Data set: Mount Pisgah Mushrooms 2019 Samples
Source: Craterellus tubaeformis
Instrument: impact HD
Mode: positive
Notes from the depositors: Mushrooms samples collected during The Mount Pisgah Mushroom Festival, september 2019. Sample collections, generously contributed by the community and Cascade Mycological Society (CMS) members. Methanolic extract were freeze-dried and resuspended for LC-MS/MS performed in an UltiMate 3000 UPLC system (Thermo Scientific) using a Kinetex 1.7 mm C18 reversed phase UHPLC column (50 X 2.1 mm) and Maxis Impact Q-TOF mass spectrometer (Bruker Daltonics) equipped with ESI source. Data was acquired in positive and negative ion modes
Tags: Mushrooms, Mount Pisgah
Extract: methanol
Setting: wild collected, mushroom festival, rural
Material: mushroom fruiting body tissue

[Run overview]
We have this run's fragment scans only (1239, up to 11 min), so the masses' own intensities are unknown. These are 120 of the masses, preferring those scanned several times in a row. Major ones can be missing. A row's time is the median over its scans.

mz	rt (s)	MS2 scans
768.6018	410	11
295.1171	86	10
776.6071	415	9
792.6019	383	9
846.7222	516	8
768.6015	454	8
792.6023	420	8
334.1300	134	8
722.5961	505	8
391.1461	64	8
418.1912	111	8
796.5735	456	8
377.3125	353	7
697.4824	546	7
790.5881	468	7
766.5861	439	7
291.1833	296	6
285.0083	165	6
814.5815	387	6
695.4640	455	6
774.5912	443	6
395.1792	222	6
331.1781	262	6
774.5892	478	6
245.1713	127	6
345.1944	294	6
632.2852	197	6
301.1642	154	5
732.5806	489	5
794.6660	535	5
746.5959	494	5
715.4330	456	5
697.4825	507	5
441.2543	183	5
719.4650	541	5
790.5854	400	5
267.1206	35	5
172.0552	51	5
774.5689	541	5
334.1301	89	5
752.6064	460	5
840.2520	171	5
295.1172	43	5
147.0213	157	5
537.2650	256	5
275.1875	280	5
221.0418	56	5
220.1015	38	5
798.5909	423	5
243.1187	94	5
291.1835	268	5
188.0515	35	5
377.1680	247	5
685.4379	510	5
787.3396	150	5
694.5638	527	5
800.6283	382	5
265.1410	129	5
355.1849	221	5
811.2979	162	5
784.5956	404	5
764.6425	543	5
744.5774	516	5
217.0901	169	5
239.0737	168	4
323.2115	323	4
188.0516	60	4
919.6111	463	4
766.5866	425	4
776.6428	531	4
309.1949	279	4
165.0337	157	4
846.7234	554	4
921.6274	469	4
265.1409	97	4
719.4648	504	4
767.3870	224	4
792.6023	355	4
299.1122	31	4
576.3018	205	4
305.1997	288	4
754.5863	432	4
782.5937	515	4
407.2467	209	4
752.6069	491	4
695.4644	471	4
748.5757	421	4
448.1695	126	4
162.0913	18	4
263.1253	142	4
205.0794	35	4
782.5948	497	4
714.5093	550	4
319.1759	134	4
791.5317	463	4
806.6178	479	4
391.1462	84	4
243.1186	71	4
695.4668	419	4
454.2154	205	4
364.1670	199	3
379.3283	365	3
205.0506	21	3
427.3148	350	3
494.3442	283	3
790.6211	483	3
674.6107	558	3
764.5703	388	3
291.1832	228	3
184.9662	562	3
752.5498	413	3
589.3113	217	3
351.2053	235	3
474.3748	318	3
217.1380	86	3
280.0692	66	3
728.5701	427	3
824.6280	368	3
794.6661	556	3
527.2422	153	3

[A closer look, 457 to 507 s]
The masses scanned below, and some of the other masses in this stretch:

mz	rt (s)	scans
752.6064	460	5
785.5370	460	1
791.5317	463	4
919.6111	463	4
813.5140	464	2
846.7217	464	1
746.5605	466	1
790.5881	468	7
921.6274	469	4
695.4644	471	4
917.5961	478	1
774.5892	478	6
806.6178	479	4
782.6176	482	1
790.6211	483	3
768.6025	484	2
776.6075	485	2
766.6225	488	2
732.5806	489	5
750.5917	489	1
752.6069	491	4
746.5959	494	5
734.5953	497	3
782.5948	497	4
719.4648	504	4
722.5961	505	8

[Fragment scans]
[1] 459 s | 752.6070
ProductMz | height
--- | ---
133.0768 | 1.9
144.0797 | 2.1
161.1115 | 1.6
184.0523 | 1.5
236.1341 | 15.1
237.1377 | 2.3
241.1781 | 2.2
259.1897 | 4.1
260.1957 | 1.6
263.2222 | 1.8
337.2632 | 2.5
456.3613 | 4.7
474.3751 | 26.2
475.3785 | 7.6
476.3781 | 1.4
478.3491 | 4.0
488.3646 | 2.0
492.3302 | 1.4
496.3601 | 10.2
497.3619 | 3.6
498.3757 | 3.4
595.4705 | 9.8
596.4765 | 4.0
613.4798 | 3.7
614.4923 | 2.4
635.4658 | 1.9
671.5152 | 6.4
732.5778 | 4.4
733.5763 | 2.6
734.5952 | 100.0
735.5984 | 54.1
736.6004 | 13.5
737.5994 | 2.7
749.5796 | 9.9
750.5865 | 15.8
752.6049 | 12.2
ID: Ion formula probably C44H82NO8+. This spectrum alone may not be enough to confirm it. Confidence 0.52.

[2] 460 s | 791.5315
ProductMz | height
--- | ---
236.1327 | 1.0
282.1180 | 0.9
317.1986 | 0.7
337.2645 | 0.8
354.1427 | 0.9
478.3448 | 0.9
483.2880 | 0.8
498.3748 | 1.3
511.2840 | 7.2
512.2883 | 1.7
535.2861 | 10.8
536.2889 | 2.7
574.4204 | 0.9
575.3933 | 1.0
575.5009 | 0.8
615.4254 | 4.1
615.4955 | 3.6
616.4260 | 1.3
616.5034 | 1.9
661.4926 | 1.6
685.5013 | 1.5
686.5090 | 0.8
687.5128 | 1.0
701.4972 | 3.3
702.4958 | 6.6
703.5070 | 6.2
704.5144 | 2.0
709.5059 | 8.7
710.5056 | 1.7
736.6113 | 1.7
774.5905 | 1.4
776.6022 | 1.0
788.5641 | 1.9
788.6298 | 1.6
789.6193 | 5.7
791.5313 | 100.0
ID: Ion formula probably C45H75O11+. This ion alone may not settle the call.

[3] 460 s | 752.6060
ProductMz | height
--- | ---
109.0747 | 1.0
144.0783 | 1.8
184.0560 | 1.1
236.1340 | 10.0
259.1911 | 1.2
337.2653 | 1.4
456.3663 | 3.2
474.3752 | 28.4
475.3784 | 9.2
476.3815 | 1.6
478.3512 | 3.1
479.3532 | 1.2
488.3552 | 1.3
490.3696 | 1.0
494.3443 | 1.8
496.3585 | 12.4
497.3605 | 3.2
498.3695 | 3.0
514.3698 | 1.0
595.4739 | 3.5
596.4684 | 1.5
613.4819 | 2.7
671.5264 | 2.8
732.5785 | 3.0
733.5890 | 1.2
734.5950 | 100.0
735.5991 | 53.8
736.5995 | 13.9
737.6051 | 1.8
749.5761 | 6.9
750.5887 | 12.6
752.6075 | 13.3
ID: Ion formula probably C44H82NO8+. This spectrum alone may not be enough to confirm it. Confidence 0.57.

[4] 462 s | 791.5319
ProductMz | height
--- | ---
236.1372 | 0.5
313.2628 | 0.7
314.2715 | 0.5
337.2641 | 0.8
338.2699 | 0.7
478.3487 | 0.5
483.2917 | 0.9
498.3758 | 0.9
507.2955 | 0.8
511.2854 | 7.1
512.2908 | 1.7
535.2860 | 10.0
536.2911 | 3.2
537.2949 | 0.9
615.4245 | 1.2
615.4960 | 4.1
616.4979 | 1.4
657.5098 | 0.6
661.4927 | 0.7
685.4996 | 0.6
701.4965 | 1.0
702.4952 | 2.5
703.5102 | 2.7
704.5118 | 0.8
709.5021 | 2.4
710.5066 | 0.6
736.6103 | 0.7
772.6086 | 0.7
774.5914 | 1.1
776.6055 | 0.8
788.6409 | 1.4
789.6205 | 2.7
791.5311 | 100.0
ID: Ion formula probably C45H75O11+. This ion alone may not settle the call.

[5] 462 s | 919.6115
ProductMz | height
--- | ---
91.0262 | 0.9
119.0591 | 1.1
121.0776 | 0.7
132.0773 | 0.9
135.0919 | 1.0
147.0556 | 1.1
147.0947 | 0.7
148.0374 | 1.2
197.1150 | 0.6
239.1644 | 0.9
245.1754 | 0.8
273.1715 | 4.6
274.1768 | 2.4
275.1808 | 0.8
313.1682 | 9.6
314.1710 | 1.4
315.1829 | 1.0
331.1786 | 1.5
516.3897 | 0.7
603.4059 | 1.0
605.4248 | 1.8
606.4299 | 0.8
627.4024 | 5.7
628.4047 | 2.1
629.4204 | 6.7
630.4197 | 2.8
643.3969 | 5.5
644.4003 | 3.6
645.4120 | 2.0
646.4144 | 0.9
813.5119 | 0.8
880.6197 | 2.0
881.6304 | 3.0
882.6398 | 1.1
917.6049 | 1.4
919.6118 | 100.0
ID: By mass alone: 135.0919 C8H11N2+.

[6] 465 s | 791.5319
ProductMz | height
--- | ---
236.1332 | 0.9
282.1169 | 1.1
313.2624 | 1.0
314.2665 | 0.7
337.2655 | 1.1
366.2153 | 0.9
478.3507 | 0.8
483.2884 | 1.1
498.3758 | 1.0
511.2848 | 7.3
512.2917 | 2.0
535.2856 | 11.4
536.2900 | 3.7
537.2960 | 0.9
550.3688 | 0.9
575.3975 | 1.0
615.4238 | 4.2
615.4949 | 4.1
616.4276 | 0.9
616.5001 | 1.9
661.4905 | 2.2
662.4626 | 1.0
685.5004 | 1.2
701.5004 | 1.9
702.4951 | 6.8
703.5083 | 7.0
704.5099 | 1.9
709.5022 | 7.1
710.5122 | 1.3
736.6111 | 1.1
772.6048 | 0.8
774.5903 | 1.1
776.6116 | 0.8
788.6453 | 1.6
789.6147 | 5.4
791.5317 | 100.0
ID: Ion formula probably C45H75O11+. This ion alone may not settle the call.

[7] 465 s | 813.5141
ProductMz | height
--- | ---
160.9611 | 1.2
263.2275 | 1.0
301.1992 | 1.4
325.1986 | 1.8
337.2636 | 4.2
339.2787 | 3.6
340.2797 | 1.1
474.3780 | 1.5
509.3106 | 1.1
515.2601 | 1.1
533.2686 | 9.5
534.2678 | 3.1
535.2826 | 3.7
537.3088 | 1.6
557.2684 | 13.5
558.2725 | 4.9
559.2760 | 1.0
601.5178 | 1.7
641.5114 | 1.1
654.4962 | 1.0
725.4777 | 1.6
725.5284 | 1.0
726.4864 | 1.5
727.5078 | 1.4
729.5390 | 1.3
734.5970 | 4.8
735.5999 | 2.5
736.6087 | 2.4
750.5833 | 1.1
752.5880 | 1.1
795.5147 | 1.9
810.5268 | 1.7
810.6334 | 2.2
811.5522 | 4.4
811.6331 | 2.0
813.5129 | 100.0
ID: Ion formula probably C45H74NaO11+. A better scan would help confirm this.

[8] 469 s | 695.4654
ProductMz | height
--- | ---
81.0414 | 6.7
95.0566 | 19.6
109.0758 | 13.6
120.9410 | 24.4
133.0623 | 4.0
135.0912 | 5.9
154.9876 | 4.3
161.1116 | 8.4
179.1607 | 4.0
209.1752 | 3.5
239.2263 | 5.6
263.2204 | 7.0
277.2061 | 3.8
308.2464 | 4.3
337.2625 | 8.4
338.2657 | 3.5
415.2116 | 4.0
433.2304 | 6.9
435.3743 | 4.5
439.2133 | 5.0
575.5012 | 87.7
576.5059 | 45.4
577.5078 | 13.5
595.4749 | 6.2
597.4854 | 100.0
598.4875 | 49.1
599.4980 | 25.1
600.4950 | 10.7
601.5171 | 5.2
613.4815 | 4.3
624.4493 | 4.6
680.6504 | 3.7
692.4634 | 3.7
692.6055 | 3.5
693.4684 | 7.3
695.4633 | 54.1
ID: Probably PA 34:2, C37H69O8P, as [M+Na]+. Confidence 0.89.

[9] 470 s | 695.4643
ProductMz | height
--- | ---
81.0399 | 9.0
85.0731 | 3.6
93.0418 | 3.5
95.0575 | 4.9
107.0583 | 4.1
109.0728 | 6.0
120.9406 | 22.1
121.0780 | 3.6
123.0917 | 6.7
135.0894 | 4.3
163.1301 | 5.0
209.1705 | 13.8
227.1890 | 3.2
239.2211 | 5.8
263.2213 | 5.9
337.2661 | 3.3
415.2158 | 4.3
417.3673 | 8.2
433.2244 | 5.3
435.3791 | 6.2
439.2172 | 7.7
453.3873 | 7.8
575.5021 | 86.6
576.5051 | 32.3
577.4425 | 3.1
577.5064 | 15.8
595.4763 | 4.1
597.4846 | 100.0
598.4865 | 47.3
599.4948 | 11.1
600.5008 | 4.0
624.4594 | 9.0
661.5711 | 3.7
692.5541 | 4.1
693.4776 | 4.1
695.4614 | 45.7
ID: Probably PA 34:2, C37H69O8P, as [M+Na]+. Confidence 0.88.

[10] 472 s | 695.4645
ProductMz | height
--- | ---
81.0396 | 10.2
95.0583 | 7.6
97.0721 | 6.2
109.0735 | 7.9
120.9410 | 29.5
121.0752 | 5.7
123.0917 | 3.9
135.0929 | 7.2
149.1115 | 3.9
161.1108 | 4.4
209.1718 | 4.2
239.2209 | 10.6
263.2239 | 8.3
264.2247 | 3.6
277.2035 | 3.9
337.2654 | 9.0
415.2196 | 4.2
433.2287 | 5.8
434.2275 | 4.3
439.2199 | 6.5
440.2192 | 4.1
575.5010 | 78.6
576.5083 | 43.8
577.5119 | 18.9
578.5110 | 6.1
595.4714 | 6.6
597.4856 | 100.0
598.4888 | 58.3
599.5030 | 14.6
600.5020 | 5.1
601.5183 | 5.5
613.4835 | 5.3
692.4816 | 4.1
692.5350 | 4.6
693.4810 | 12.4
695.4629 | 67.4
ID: Probably PA 34:2, C37H69O8P, as [M+Na]+. Confidence 0.89.

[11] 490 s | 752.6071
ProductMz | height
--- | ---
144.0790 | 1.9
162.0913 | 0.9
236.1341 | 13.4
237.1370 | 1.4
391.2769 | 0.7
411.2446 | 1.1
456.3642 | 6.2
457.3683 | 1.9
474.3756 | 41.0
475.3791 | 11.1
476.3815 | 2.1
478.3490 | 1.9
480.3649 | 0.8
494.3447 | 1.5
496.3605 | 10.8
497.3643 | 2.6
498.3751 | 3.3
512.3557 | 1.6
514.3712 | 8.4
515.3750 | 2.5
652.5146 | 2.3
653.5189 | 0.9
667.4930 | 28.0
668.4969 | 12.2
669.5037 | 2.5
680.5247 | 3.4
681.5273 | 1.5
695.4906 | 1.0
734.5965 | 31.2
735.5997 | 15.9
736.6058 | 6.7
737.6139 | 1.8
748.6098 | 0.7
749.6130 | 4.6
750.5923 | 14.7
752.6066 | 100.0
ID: Ion formula probably C44H82NO8+. This spectrum alone may not be enough to confirm it.

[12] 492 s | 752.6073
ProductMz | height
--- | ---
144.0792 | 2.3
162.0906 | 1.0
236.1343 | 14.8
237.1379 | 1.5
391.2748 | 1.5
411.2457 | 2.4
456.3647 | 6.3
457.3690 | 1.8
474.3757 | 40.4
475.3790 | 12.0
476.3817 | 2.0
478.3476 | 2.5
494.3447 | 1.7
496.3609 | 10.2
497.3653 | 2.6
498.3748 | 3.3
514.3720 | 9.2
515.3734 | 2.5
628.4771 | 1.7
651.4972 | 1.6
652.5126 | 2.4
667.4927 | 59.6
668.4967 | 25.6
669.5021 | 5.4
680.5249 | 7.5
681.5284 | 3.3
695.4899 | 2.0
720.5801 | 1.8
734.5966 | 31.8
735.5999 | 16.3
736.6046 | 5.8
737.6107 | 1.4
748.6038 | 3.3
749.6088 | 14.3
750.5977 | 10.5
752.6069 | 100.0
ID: Ion formula probably C44H82NO8+. This spectrum alone may not be enough to confirm it.

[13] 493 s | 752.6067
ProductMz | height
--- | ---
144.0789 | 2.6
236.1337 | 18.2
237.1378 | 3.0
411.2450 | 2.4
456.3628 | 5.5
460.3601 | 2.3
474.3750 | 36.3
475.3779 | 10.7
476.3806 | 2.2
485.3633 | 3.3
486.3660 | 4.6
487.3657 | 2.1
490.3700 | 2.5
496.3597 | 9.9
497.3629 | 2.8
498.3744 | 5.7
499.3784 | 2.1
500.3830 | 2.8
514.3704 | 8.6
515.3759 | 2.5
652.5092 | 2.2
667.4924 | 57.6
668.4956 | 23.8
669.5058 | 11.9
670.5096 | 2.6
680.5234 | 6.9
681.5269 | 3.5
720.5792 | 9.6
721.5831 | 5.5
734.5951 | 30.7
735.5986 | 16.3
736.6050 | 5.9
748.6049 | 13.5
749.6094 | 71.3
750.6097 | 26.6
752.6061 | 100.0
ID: Precursor loses H2O to 734.5951, CH4O to 720.5792.

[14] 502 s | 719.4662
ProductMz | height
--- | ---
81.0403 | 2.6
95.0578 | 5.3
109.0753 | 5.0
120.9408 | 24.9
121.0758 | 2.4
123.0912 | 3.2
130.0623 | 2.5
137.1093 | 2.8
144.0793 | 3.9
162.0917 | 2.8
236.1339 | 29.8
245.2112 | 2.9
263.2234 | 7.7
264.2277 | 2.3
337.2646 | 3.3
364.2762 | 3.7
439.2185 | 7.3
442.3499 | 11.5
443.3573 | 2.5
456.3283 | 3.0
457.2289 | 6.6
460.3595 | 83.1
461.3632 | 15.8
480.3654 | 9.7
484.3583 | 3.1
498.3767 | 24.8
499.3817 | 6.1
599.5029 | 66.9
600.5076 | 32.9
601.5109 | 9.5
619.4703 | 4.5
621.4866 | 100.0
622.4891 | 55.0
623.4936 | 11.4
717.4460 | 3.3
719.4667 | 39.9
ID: Tentatively the lipid PA 36:4 (C39H69O8P, [M+Na]+).

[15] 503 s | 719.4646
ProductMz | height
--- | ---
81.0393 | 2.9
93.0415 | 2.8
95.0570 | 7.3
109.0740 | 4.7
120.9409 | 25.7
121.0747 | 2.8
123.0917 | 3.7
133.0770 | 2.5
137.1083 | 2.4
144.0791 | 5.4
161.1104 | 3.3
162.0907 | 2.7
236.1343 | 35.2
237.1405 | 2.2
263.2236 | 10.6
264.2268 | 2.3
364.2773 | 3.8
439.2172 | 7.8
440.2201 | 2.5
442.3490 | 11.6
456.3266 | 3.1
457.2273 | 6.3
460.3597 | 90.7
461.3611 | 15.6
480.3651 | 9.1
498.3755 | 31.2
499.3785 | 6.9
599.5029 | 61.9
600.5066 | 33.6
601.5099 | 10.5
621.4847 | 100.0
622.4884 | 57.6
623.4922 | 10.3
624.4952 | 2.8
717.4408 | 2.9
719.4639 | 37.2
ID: Tentatively the lipid PA 36:4 (C39H69O8P, [M+Na]+).

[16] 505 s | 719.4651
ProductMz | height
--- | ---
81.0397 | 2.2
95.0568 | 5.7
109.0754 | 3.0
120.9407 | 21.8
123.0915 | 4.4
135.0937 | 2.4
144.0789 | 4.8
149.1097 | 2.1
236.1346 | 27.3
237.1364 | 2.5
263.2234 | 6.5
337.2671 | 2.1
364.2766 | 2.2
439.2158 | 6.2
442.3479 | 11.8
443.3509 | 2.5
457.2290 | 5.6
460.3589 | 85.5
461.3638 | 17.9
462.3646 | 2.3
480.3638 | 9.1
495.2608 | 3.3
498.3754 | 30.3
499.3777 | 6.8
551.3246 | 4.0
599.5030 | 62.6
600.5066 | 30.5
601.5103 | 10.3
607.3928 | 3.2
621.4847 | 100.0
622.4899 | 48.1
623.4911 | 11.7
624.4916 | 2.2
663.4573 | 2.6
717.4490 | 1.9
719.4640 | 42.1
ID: Tentatively the lipid PA 36:4 (C39H69O8P, [M+Na]+). Confidence 0.54.

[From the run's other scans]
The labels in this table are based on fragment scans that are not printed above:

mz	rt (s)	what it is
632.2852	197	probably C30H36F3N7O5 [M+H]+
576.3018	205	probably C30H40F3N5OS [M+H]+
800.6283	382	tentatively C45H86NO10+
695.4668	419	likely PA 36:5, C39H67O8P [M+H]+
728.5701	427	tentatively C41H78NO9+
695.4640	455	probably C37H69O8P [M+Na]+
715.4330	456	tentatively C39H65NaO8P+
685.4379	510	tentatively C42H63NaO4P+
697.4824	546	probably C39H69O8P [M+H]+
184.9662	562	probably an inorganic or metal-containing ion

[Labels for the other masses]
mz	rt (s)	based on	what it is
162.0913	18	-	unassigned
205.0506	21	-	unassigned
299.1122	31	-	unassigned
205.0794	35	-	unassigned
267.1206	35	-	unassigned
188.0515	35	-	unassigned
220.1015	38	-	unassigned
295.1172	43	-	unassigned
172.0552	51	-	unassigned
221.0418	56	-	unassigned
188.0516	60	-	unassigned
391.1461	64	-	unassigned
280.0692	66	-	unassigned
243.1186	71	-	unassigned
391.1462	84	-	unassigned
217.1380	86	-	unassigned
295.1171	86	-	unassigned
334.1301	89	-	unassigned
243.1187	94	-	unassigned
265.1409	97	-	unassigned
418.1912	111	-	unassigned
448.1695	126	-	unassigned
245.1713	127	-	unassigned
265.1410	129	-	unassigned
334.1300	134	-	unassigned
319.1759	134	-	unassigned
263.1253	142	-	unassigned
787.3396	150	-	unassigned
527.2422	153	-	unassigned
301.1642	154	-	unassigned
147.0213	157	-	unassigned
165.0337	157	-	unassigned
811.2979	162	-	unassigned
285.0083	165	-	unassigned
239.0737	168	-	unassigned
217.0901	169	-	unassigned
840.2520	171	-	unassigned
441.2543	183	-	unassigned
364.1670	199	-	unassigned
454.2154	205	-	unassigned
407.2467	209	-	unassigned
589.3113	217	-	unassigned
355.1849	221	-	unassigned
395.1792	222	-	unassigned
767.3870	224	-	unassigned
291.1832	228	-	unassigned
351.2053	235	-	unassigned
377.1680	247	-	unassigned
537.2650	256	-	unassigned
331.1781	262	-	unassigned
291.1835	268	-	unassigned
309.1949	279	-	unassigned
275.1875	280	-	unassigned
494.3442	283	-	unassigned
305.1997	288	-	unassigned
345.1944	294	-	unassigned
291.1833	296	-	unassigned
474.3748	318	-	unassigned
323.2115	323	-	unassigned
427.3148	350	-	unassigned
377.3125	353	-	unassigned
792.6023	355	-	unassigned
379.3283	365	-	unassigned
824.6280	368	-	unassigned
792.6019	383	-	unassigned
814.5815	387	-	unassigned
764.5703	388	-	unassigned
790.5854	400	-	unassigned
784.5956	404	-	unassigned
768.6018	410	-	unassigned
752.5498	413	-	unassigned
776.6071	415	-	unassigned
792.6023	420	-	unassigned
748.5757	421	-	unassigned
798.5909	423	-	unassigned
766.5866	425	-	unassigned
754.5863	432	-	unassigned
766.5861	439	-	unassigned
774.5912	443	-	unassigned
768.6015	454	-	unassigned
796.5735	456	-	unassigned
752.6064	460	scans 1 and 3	tentatively C44H82NO8+
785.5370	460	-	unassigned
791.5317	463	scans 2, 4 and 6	tentatively C45H75O11+
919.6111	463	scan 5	unassigned
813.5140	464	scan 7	tentatively C45H74NaO11+
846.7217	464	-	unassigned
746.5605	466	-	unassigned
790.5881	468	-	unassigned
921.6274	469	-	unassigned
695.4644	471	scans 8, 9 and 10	likely PA 34:2, C37H69O8P [M+Na]+
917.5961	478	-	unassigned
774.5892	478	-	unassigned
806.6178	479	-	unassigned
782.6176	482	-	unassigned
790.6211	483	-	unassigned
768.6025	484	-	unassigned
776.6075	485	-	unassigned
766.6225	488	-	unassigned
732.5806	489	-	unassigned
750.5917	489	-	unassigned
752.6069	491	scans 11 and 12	tentatively C44H82NO8+
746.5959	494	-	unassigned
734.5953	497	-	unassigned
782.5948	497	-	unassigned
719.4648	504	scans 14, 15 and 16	tentatively PA 36:4, C39H69O8P [M+Na]+
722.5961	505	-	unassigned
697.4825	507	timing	probably [M+H]+ of the molecule that gives 719.4648 (tentatively PA 36:4)
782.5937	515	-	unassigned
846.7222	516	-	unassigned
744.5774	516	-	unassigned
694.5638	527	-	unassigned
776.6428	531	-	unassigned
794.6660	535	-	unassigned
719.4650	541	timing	probably [M+Na]+ of the molecule that gives 697.4824 (C39H69O8P)
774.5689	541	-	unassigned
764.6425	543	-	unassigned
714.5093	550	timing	probably [M+NH4]+ of the molecule that gives 697.4824 (C39H69O8P)
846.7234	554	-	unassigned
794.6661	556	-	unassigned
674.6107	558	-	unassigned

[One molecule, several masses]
- At 504 s, 2 masses probably come from one molecule, tentatively PA 36:4 (C39H69O8P): 719.4648 [M+Na]+ and 697.4825 [M+H]+.
- At 546 s, 3 masses probably come from one molecule, C39H69O8P: 697.4824 [M+H]+, 719.4650 [M+Na]+ and 714.5093 [M+NH4]+.